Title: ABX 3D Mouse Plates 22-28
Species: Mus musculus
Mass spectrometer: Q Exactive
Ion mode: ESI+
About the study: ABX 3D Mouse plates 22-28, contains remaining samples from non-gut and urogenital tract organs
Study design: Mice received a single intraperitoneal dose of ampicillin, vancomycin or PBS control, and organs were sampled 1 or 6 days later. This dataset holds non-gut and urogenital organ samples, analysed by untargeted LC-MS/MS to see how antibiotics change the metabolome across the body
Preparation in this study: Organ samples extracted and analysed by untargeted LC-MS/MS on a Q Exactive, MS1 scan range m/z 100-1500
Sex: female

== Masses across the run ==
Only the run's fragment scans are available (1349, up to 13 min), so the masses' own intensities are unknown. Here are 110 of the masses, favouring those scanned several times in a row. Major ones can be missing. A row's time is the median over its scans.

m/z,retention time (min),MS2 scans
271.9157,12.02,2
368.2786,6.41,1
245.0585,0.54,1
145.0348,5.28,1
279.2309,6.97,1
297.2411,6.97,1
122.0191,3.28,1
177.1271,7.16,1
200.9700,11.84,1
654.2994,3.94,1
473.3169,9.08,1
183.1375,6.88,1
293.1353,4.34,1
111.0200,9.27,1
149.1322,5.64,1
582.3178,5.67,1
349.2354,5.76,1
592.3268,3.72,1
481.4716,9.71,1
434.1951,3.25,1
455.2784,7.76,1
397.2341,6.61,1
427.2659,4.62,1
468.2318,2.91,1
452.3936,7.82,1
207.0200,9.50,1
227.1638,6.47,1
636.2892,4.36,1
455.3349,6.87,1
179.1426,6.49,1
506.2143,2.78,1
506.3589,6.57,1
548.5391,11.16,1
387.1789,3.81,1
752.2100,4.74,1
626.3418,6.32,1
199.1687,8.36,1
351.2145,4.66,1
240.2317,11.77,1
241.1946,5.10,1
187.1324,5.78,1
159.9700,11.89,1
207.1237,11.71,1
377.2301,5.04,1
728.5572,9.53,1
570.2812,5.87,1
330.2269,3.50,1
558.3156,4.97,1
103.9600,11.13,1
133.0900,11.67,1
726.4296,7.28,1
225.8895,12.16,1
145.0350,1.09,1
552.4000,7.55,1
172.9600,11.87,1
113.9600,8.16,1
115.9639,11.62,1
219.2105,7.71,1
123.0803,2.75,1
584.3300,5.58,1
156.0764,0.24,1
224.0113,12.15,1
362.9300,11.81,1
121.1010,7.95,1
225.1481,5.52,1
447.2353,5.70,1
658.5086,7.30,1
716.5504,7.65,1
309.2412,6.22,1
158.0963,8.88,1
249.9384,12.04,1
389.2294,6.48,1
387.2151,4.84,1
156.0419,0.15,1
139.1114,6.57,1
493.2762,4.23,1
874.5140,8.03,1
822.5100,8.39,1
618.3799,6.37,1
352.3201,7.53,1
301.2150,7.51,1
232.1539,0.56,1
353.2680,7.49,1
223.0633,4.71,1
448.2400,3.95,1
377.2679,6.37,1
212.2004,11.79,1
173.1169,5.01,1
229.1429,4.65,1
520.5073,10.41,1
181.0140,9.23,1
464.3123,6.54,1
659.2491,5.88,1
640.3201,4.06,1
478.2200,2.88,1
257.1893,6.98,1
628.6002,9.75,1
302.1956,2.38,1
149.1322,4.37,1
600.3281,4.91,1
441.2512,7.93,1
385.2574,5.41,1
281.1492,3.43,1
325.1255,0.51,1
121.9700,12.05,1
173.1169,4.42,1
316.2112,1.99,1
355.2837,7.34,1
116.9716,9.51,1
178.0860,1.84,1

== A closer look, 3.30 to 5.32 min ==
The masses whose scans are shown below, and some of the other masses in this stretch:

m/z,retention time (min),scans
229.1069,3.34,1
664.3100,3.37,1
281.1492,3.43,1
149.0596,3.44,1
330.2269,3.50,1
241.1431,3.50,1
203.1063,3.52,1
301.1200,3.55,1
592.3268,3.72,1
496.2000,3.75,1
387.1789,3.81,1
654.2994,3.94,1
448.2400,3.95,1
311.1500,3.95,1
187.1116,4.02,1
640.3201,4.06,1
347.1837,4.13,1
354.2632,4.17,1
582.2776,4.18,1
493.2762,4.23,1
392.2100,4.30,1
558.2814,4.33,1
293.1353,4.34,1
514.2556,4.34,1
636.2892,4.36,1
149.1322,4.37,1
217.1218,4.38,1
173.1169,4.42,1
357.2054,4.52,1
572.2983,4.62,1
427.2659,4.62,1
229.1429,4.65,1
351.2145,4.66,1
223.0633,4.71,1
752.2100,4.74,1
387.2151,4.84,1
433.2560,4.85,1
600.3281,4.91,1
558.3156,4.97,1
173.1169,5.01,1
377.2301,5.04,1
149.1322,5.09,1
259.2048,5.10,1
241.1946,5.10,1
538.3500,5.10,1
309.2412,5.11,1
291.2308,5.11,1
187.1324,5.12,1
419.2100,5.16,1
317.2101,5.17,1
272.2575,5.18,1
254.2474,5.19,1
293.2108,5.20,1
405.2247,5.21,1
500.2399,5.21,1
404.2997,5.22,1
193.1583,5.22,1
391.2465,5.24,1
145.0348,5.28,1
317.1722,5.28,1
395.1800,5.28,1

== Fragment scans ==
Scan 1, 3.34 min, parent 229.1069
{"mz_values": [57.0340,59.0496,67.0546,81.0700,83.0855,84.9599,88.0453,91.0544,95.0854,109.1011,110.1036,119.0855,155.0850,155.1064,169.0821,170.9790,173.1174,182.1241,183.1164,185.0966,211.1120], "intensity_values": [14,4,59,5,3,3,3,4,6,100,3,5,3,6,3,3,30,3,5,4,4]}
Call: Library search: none. Ranked ion formulas (unconfirmed): C11H17O5+, score 0.66. If right, neutral C11H16O5, [M+H]+. Assuming C11H17O5+: fragments: 173.1174 C9H17O3+, 155.1064 C9H15O2+, 119.0855 C9H11+, 109.1011 C8H13+, 95.0854 C7H11+, 91.0544 C7H7+, 81.0700 C6H9+, 67.0546 C5H7+, 57.0340 C3H5O+. Precursor loses C6H10O5 to 67.0546.

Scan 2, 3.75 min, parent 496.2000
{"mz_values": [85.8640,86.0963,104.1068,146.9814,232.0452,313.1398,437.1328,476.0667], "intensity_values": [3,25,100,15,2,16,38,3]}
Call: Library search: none. No confident formula. By mass alone: 104.1068 C5H14NO+, 86.0963 C5H12N+.

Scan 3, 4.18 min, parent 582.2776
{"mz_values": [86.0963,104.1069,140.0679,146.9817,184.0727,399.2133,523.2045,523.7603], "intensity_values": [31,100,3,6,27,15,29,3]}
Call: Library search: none. No confident formula. Precursor loses C3H9N to 523.2045. By mass alone: 104.1069 C5H14NO+, 86.0963 C5H12N+.

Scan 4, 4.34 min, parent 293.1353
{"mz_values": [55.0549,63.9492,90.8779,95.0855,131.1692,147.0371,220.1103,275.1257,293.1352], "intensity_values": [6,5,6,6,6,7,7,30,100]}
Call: Best ion formula, uncertain: C14H22NaO5+. (p = 0.84).
Peaks:
  m/z 55.0549 C4H7+
  m/z 95.0855 C7H11+
  m/z 275.1257 C14H20NaO4+ (H2O lost)
  m/z 293.1352 C14H22NaO5+ precursor

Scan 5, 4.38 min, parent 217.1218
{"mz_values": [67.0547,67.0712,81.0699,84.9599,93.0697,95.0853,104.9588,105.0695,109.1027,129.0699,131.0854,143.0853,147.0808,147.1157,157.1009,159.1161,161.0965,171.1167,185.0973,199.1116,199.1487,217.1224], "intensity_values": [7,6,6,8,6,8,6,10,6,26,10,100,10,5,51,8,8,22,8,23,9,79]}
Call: Ion formula C14H17O2+; adduct and structure open. A better scan would help confirm this. (p = 0.96).
Peaks:
  m/z 67.0547 C5H7+
  m/z 81.0699 C6H9+
  m/z 93.0697 C7H9+
  m/z 95.0853 C7H11+
  m/z 105.0695 C8H9+
  m/z 129.0699 C10H9+ (C4H8O2 lost)
  m/z 131.0854 C10H11+ (C4H6O2 lost)
  m/z 143.0853 C11H11+ (C3H6O2 lost)
  m/z 147.0808 C10H11O+ (C4H6O lost)
  m/z 147.1157 C11H15+ (C3H2O2 lost)
  m/z 157.1009 C12H13+ (C2H4O2 lost)
  m/z 159.1161 C12H15+ (C2H2O2 lost)
  m/z 161.0965 C11H13O+ (C3H4O lost)
  m/z 171.1167 C13H15+ (CH2O2 lost)
  m/z 199.1116 C14H15O+ (H2O lost)
  m/z 217.1224 C14H17O2+ precursor

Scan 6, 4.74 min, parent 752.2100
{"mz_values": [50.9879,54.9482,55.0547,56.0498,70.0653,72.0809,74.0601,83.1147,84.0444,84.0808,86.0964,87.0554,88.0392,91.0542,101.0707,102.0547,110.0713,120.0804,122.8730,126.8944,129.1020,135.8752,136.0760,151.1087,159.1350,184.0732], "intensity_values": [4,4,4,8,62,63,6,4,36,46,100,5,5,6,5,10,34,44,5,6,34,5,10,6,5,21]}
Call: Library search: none. Ranked ion formulas (unconfirmed): C28H34N9O16+, score 0.09. By mass alone: 136.0760 C8H10NO+, 129.1020 C6H13N2O+, 120.0804 C8H10N+, 110.0713 C5H8N3+, 102.0547 C4H8NO2+, 101.0707 C4H9N2O+, 91.0542 C7H7+, 88.0392 C3H6NO2+, 86.0964 C5H12N+, 84.0808 C5H10N+, 84.0444 C4H6NO+, 74.0601 C3H8NO+, 72.0809 C4H10N+, 70.0653 C4H8N+, 56.0498 C3H6N+.

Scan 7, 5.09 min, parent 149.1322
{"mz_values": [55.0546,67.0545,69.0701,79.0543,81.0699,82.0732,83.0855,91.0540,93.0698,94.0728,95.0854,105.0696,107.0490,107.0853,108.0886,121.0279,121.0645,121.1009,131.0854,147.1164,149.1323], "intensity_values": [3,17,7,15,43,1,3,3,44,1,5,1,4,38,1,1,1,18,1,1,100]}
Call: Ion formula C11H17+; adduct and structure open. (p = 1.00).
Peaks:
  m/z 55.0546 C4H7+ (C7H10 lost)
  m/z 67.0545 C5H7+ (C6H10 lost)
  m/z 69.0701 C5H9+ (C6H8 lost)
  m/z 79.0543 C6H7+ (C5H10 lost)
  m/z 81.0699 C6H9+ (C5H8 lost)
  m/z 83.0855 C6H11+ (C5H6 lost)
  m/z 91.0540 C7H7+ (C4H10 lost)
  m/z 93.0698 C7H9+ (C4H8 lost)
  m/z 95.0854 C7H11+ (C4H6 lost)
  m/z 107.0853 C8H11+ (C3H6 lost)
  m/z 121.1009 C9H13+ (C2H4 lost)
  m/z 149.1323 C11H17+ precursor

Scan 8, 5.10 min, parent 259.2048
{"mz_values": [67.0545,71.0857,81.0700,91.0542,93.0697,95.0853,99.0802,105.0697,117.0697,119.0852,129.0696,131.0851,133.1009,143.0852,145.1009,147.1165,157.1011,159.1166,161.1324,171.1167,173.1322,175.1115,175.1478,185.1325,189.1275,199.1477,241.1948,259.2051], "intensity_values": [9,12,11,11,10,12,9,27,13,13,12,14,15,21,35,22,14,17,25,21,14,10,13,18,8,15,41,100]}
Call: Ion formula C18H27O+; adduct and structure open. (p = 1.00). Likely class: Fatty Acyls.
Peaks:
  m/z 67.0545 C5H7+
  m/z 71.0857 C5H11+
  m/z 81.0700 C6H9+
  m/z 91.0542 C7H7+
  m/z 93.0697 C7H9+
  m/z 95.0853 C7H11+
  m/z 99.0802 C6H11O+
  m/z 105.0697 C8H9+
  m/z 117.0697 C9H9+
  m/z 119.0852 C9H11+
  m/z 129.0696 C10H9+
  m/z 131.0851 C10H11+
  m/z 133.1009 C10H13+
  m/z 143.0852 C11H11+
  m/z 145.1009 C11H13+
  m/z 147.1165 C11H15+
  m/z 157.1011 C12H13+
  m/z 159.1166 C12H15+
  m/z 161.1324 C12H17+ (C6H10O lost)
  m/z 171.1167 C13H15+ (C5H12O lost)
  m/z 173.1322 C13H17+ (C5H10O lost)
  m/z 175.1115 C12H15O+ (C6H12 lost)
  m/z 175.1478 C13H19+ (C5H8O lost)
  m/z 185.1325 C14H17+ (C4H10O lost)
  m/z 189.1275 C13H17O+ (C5H10 lost)
  m/z 199.1477 C15H19+ (C3H8O lost)
  m/z 241.1948 C18H25+ (H2O lost)
  m/z 259.2051 C18H27O+ precursor

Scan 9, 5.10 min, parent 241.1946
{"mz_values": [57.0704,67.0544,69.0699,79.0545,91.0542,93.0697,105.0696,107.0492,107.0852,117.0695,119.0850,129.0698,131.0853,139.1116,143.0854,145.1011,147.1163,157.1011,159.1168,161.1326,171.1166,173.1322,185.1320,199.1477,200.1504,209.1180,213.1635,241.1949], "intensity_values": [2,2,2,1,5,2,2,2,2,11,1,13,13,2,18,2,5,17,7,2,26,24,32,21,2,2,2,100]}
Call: Ion formula C18H25+; adduct and structure open. (p = 0.99).
Peaks:
  m/z 57.0704 C4H9+
  m/z 67.0544 C5H7+
  m/z 69.0699 C5H9+
  m/z 79.0545 C6H7+
  m/z 91.0542 C7H7+
  m/z 93.0697 C7H9+
  m/z 105.0696 C8H9+
  m/z 107.0852 C8H11+
  m/z 117.0695 C9H9+
  m/z 119.0850 C9H11+
  m/z 129.0698 C10H9+
  m/z 131.0853 C10H11+
  m/z 143.0854 C11H11+ (C7H14 lost)
  m/z 145.1011 C11H13+ (C7H12 lost)
  m/z 147.1163 C11H15+ (C7H10 lost)
  m/z 157.1011 C12H13+ (C6H12 lost)
  m/z 159.1168 C12H15+ (C6H10 lost)
  m/z 161.1326 C12H17+ (C6H8 lost)
  m/z 171.1166 C13H15+ (C5H10 lost)
  m/z 173.1322 C13H17+ (C5H8 lost)
  m/z 185.1320 C14H17+ (C4H8 lost)
  m/z 199.1477 C15H19+ (C3H6 lost)
  m/z 213.1635 C16H21+ (C2H4 lost)
  m/z 241.1949 C18H25+ precursor

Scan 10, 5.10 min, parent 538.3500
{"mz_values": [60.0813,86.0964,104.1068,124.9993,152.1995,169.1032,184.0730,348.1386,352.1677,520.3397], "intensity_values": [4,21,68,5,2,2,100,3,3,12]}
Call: [M+H]+ of LPC 18:1;O, C26H52NO8P. (p = 0.91).
Peaks:
  m/z 60.0813 C3H10N+
  m/z 86.0964 C5H12N+
  m/z 104.1068 C5H14NO+
  m/z 124.9993 C2H6O4P+
  m/z 184.0730 C5H15NO4P+
  m/z 520.3397 C26H51NO7P+ (H2O lost)

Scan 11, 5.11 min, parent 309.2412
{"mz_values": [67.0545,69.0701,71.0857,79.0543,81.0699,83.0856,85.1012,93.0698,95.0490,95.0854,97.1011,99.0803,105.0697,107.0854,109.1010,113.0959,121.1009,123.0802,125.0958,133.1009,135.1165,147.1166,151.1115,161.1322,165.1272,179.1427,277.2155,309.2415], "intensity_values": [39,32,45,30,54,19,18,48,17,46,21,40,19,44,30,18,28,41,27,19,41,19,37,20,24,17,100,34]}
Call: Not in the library, but it fragments like FA 18:3;O offset by +14.0157 = +CH2. That gives C19H32O3 ([M+H]+). Likely change: one more CH2 (methylated form or homolog). The scaffold is a hypothesis.
Peaks:
  m/z 67.0545 C5H7+
  m/z 69.0701 C5H9+
  m/z 71.0857 C5H11+
  m/z 79.0543 C6H7+
  m/z 81.0699 C6H9+
  m/z 83.0856 C6H11+
  m/z 85.1012 C6H13+
  m/z 93.0698 C7H9+
  m/z 95.0490 C6H7O+
  m/z 95.0854 C7H11+
  m/z 97.1011 C7H13+
  m/z 99.0803 C6H11O+
  m/z 105.0697 C8H9+
  m/z 107.0854 C8H11+
  m/z 109.1010 C8H13+
  m/z 113.0959 C7H13O+
  m/z 121.1009 C9H13+
  m/z 123.0802 C8H11O+
  m/z 125.0958 C8H13O+
  m/z 133.1009 C10H13+
  m/z 135.1165 C10H15+
  m/z 147.1166 C11H15+
  m/z 151.1115 C10H15O+
  m/z 161.1322 C12H17+
  m/z 165.1272 C11H17O+
  m/z 179.1427 C12H19O+
  m/z 277.2155 C18H29O2+ (CH4O lost)
  m/z 309.2415 C19H33O3+ precursor

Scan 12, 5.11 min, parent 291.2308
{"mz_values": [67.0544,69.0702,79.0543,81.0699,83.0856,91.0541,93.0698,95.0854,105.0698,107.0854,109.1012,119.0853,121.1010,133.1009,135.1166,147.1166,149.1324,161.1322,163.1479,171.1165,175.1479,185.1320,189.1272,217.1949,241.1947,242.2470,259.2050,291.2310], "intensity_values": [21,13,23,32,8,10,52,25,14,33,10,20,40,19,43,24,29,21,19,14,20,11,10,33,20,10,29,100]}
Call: Ion formula C19H31O2+; adduct and structure open. (p = 1.00). Likely class: Fatty Acyls.
Peaks:
  m/z 67.0544 C5H7+
  m/z 69.0702 C5H9+
  m/z 79.0543 C6H7+
  m/z 81.0699 C6H9+
  m/z 83.0856 C6H11+
  m/z 91.0541 C7H7+
  m/z 93.0698 C7H9+
  m/z 95.0854 C7H11+
  m/z 105.0698 C8H9+
  m/z 107.0854 C8H11+
  m/z 109.1012 C8H13+
  m/z 119.0853 C9H11+
  m/z 121.1010 C9H13+
  m/z 133.1009 C10H13+
  m/z 135.1166 C10H15+
  m/z 147.1166 C11H15+
  m/z 149.1324 C11H17+
  m/z 161.1322 C12H17+
  m/z 163.1479 C12H19+
  m/z 175.1479 C13H19+
  m/z 189.1272 C13H17O+
  m/z 217.1949 C16H25+ (C3H6O2 lost)
  m/z 241.1947 C18H25+
  m/z 259.2050 C18H27O+ (CH4O lost)
  m/z 291.2310 C19H31O2+ precursor

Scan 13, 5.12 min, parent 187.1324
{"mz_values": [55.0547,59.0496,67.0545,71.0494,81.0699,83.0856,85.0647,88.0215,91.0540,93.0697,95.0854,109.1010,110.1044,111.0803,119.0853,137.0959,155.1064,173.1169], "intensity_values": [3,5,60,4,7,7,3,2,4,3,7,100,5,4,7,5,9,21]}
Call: C10H19O3+; most likely C10H18O3 as [M+H]+. No structure assigned. (p = 0.99).
Peaks:
  m/z 59.0496 C3H7O+
  m/z 67.0545 C5H7+
  m/z 81.0699 C6H9+
  m/z 83.0856 C6H11+
  m/z 95.0854 C7H11+ (C3H8O3 lost)
  m/z 109.1010 C8H13+ (C2H6O3 lost)
  m/z 111.0803 C7H11O+ (C3H8O2 lost)
  m/z 119.0853 C9H11+
  m/z 137.0959 C9H13O+
  m/z 155.1064 C9H15O2+ (CH4O lost)
  m/z 173.1169 C9H17O3+ (CH2 lost)
Structure candidates for C10H18O3 [M+H]+, most likely first:
  18% Methyl 9-oxononanoate, COC(=O)CCCCCCCC=O
  82% none of these

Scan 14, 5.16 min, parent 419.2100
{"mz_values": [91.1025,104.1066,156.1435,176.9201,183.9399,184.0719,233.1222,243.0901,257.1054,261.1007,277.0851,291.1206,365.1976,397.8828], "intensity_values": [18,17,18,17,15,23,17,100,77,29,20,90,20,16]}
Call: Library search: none. Ranked ion formulas (unconfirmed): C21H31N4O3S+, score 0.18. By mass alone: 104.1066 C5H14NO+.

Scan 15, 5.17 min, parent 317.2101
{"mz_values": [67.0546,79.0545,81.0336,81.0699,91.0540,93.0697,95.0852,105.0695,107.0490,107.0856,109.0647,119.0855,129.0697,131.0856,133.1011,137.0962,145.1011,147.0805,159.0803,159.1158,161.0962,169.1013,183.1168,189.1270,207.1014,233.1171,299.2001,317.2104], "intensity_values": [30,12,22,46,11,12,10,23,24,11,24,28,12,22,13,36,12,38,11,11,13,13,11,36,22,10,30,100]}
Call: Ion formula C20H29O3+; adduct and structure open. (p = 1.00).
Peaks:
  m/z 67.0546 C5H7+
  m/z 79.0545 C6H7+
  m/z 81.0336 C5H5O+
  m/z 81.0699 C6H9+
  m/z 91.0540 C7H7+
  m/z 93.0697 C7H9+
  m/z 95.0852 C7H11+
  m/z 105.0695 C8H9+
  m/z 107.0490 C7H7O+
  m/z 107.0856 C8H11+
  m/z 109.0647 C7H9O+
  m/z 119.0855 C9H11+
  m/z 129.0697 C10H9+
  m/z 131.0856 C10H11+
  m/z 133.1011 C10H13+
  m/z 137.0962 C9H13O+
  m/z 145.1011 C11H13+
  m/z 147.0805 C10H11O+
  m/z 159.0803 C11H11O+
  m/z 159.1158 C12H15+
  m/z 161.0962 C11H13O+
  m/z 169.1013 C13H13+
  m/z 183.1168 C14H15+
  m/z 189.1270 C13H17O+
  m/z 207.1014 C12H15O3+
  m/z 233.1171 C14H17O3+ (C6H12 lost)
  m/z 299.2001 C20H27O2+ (H2O lost)
  m/z 317.2104 C20H29O3+ precursor

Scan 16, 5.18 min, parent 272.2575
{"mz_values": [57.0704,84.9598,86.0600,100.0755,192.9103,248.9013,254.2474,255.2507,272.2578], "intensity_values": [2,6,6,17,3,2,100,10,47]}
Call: C16H34NO2+; most likely C16H33NO2 as [M+H]+. No structure assigned. (p = 0.81).
Peaks:
  m/z 86.0600 C4H8NO+
  m/z 100.0755 C5H10NO+
  m/z 254.2474 C16H32NO+ (H2O lost)
  m/z 272.2578 C16H34NO2+ precursor
Structure candidates for C16H33NO2 [M+H]+, most likely first:
  11% CCCCCCCCCCCCN1CCOC(O)C1 (in silico)
  89% none of these

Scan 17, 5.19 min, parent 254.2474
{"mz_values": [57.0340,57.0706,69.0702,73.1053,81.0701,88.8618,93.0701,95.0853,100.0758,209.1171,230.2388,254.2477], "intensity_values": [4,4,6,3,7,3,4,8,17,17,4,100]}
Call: Best ion formula, uncertain: C16H32NO+. (p = 0.88).
Peaks:
  m/z 57.0340 C3H5O+
  m/z 57.0706 C4H9+
  m/z 69.0702 C5H9+
  m/z 81.0701 C6H9+
  m/z 93.0701 C7H9+
  m/z 95.0853 C7H11+
  m/z 100.0758 C5H10NO+
  m/z 254.2477 C16H32NO+ precursor

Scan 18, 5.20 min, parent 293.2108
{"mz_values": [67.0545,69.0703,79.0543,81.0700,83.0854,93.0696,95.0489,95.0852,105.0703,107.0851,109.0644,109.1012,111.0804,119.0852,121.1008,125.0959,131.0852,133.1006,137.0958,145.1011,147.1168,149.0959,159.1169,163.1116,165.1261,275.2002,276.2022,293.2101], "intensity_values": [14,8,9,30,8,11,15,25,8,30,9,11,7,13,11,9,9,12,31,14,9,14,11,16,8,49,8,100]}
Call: Ion formula C18H29O3+; adduct and structure open. (p = 1.00).
Peaks:
  m/z 67.0545 C5H7+
  m/z 69.0703 C5H9+
  m/z 79.0543 C6H7+
  m/z 81.0700 C6H9+
  m/z 83.0854 C6H11+
  m/z 93.0696 C7H9+
  m/z 95.0489 C6H7O+
  m/z 95.0852 C7H11+
  m/z 105.0703 C8H9+
  m/z 107.0851 C8H11+
  m/z 109.0644 C7H9O+
  m/z 109.1012 C8H13+
  m/z 111.0804 C7H11O+
  m/z 119.0852 C9H11+
  m/z 121.1008 C9H13+
  m/z 125.0959 C8H13O+
  m/z 131.0852 C10H11+
  m/z 133.1006 C10H13+
  m/z 137.0958 C9H13O+
  m/z 145.1011 C11H13+
  m/z 147.1168 C11H15+
  m/z 149.0959 C10H13O+
  m/z 159.1169 C12H15+
  m/z 163.1116 C11H15O+
  m/z 275.2002 C18H27O2+ (H2O lost)
  m/z 293.2101 C18H29O3+ precursor

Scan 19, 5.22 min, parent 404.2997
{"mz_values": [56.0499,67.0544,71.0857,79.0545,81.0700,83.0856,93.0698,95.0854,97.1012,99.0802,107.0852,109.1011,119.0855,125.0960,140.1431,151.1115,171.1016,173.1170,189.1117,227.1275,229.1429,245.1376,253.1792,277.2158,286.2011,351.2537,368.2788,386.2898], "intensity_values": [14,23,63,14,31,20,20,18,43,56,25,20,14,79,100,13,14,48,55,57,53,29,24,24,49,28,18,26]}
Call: Best ion formula, uncertain: C21H42NO6+. (p = 0.75).
Peaks:
  m/z 56.0499 C3H6N+
  m/z 67.0544 C5H7+
  m/z 71.0857 C5H11+
  m/z 79.0545 C6H7+
  m/z 81.0700 C6H9+
  m/z 83.0856 C6H11+
  m/z 93.0698 C7H9+
  m/z 95.0854 C7H11+
  m/z 97.1012 C7H13+
  m/z 99.0802 C6H11O+
  m/z 107.0852 C8H11+
  m/z 109.1011 C8H13+
  m/z 119.0855 C9H11+
  m/z 125.0960 C8H13O+
  m/z 140.1431 C9H18N+
  m/z 151.1115 C10H15O+
  m/z 171.1016 C9H15O3+
  m/z 173.1170 C9H17O3+
  m/z 189.1117 C9H17O4+
  m/z 229.1429 C12H21O4+
  m/z 245.1376 C12H21O5+
  m/z 277.2158 C18H29O2+
  m/z 286.2011 C15H28NO4+
  m/z 351.2537 C21H35O4+ (2 H2O + NH3 lost)
  m/z 368.2788 C21H38NO4+ (2 H2O lost)
  m/z 386.2898 C21H40NO5+ (H2O lost)

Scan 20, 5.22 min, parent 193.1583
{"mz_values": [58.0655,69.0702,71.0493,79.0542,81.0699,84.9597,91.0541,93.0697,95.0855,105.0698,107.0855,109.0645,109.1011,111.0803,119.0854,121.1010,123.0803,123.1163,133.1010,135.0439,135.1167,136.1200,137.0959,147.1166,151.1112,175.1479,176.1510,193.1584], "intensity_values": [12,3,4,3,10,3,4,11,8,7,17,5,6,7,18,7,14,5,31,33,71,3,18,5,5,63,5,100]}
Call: Ion formula C13H21O+; adduct and structure open. (p = 1.00).
Peaks:
  m/z 69.0702 C5H9+
  m/z 71.0493 C4H7O+
  m/z 79.0542 C6H7+
  m/z 81.0699 C6H9+
  m/z 91.0541 C7H7+
  m/z 93.0697 C7H9+
  m/z 95.0855 C7H11+ (C6H10O lost)
  m/z 105.0698 C8H9+ (C5H12O lost)
  m/z 107.0855 C8H11+ (C5H10O lost)
  m/z 109.0645 C7H9O+ (C6H12 lost)
  m/z 109.1011 C8H13+ (C5H8O lost)
  m/z 111.0803 C7H11O+ (C6H10 lost)
  m/z 119.0854 C9H11+ (C4H10O lost)
  m/z 121.1010 C9H13+ (C4H8O lost)
  m/z 123.0803 C8H11O+ (C5H10 lost)
  m/z 123.1163 C9H15+ (C4H6O lost)
  m/z 133.1010 C10H13+ (C3H8O lost)
  m/z 135.1167 C10H15+ (C3H6O lost)
  m/z 137.0959 C9H13O+ (C4H8 lost)
  m/z 147.1166 C11H15+ (C2H6O lost)
  m/z 151.1112 C10H15O+ (C3H6 lost)
  m/z 175.1479 C13H19+ (H2O lost)
  m/z 193.1584 C13H21O+ precursor
Structure candidates, most likely first:
  15% Ionone, CC(=O)C=CC1C(C)=CCCC1(C)C as [M+H]+
  3% 4-(6,6-dimethyl-2-bicyclo[3.1.1]hept-2-enyl)butan-2-one, CC(=O)CCC1=CCC2CC1C2(C)C as [M+H]+
  3% C=C1CCC(O)C(C)(C)C1CCC(C)=O as [M+H-H2O]+
  79% none of these

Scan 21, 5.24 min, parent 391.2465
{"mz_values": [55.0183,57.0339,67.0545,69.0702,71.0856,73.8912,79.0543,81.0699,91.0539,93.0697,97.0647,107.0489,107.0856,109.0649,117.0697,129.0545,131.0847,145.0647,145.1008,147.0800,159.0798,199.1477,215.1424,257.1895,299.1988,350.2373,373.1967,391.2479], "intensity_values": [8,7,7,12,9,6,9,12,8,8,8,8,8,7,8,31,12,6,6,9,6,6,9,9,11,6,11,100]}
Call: Ion formula C23H35O5+; adduct and structure open. (p = 0.98).
Peaks:
  m/z 55.0183 C3H3O+
  m/z 57.0339 C3H5O+
  m/z 67.0545 C5H7+
  m/z 69.0702 C5H9+
  m/z 71.0856 C5H11+
  m/z 79.0543 C6H7+
  m/z 81.0699 C6H9+
  m/z 91.0539 C7H7+
  m/z 93.0697 C7H9+
  m/z 97.0647 C6H9O+
  m/z 107.0489 C7H7O+
  m/z 107.0856 C8H11+
  m/z 109.0649 C7H9O+
  m/z 117.0697 C9H9+
  m/z 129.0545 C6H9O3+
  m/z 131.0847 C10H11+
  m/z 145.0647 C10H9O+
  m/z 145.1008 C11H13+
  m/z 147.0800 C10H11O+
  m/z 159.0798 C11H11O+
  m/z 199.1477 C15H19+
  m/z 215.1424 C15H19O+
  m/z 257.1895 C18H25O+
  m/z 391.2479 C23H35O5+ precursor
Structure candidates, most likely first:
  4% CCCCCC(O)C=CC1C=CC(=O)C1CC=CCCCC(=O)OC(CO)CO as [M+H-H2O]+
  4% CCCCCC(O)C=CC1C(=O)C=CC1CC=CCCCC(=O)OC(CO)CO as [M+H-H2O]+
  3% CCCCCC(O)C=CC1C2CC(OO2)C1CC=CCCCC(=O)OCC(O)CO as [M+H-2H2O]+
  89% none of these

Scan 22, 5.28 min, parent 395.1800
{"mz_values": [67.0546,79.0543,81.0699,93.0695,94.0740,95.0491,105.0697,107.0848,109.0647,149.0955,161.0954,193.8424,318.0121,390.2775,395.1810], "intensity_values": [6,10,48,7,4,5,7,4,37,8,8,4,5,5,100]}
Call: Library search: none. No confident formula. By mass alone: 109.0647 C7H9O+, 107.0848 C8H11+, 105.0697 C8H9+, 95.0491 C6H7O+, 93.0695 C7H9+, 81.0699 C6H9+, 79.0543 C6H7+, 67.0546 C5H7+.

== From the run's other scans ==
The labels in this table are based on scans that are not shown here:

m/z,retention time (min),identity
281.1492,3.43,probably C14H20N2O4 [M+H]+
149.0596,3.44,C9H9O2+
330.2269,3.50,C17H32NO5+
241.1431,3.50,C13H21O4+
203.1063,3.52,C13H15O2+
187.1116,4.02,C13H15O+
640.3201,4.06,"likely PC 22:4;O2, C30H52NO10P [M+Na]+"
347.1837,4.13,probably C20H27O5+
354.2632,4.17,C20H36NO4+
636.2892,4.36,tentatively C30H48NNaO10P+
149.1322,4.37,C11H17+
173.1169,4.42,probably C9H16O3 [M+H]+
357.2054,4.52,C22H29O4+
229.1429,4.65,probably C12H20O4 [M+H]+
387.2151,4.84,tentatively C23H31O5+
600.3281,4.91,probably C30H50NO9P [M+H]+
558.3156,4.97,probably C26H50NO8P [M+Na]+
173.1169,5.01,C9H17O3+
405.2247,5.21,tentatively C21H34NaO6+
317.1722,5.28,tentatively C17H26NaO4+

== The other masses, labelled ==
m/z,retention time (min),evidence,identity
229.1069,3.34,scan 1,no label
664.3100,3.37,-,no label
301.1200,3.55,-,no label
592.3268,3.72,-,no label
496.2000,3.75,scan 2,no label
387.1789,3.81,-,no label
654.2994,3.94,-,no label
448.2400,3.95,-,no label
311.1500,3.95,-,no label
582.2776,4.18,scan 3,no label
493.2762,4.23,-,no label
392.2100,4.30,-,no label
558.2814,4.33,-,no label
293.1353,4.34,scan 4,tentatively C14H22NaO5+
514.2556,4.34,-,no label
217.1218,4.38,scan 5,probably C14H17O2+
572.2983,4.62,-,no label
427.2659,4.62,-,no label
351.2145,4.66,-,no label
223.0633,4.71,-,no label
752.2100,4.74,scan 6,no label
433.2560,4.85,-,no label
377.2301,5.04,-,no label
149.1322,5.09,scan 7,C11H17+
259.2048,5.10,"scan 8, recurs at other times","C18H27O+ (perhaps background, or a peak's tail)"
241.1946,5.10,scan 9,C18H25+
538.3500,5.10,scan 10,"LPC 18:1;O, C26H52NO8P [M+H]+"
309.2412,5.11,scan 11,probably C19H32O3 [M+H]+
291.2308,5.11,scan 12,C19H31O2+
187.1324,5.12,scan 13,probably C10H18O3 [M+H]+
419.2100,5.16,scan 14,no label
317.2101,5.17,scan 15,C20H29O3+
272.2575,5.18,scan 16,probably C16H33NO2 [M+H]+
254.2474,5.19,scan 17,tentatively C16H32NO+
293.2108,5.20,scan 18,C18H29O3+
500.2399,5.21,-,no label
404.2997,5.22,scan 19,tentatively C21H42NO6+
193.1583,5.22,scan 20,C13H21O+
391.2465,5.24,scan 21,C23H35O5+
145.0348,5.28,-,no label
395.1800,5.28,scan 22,no label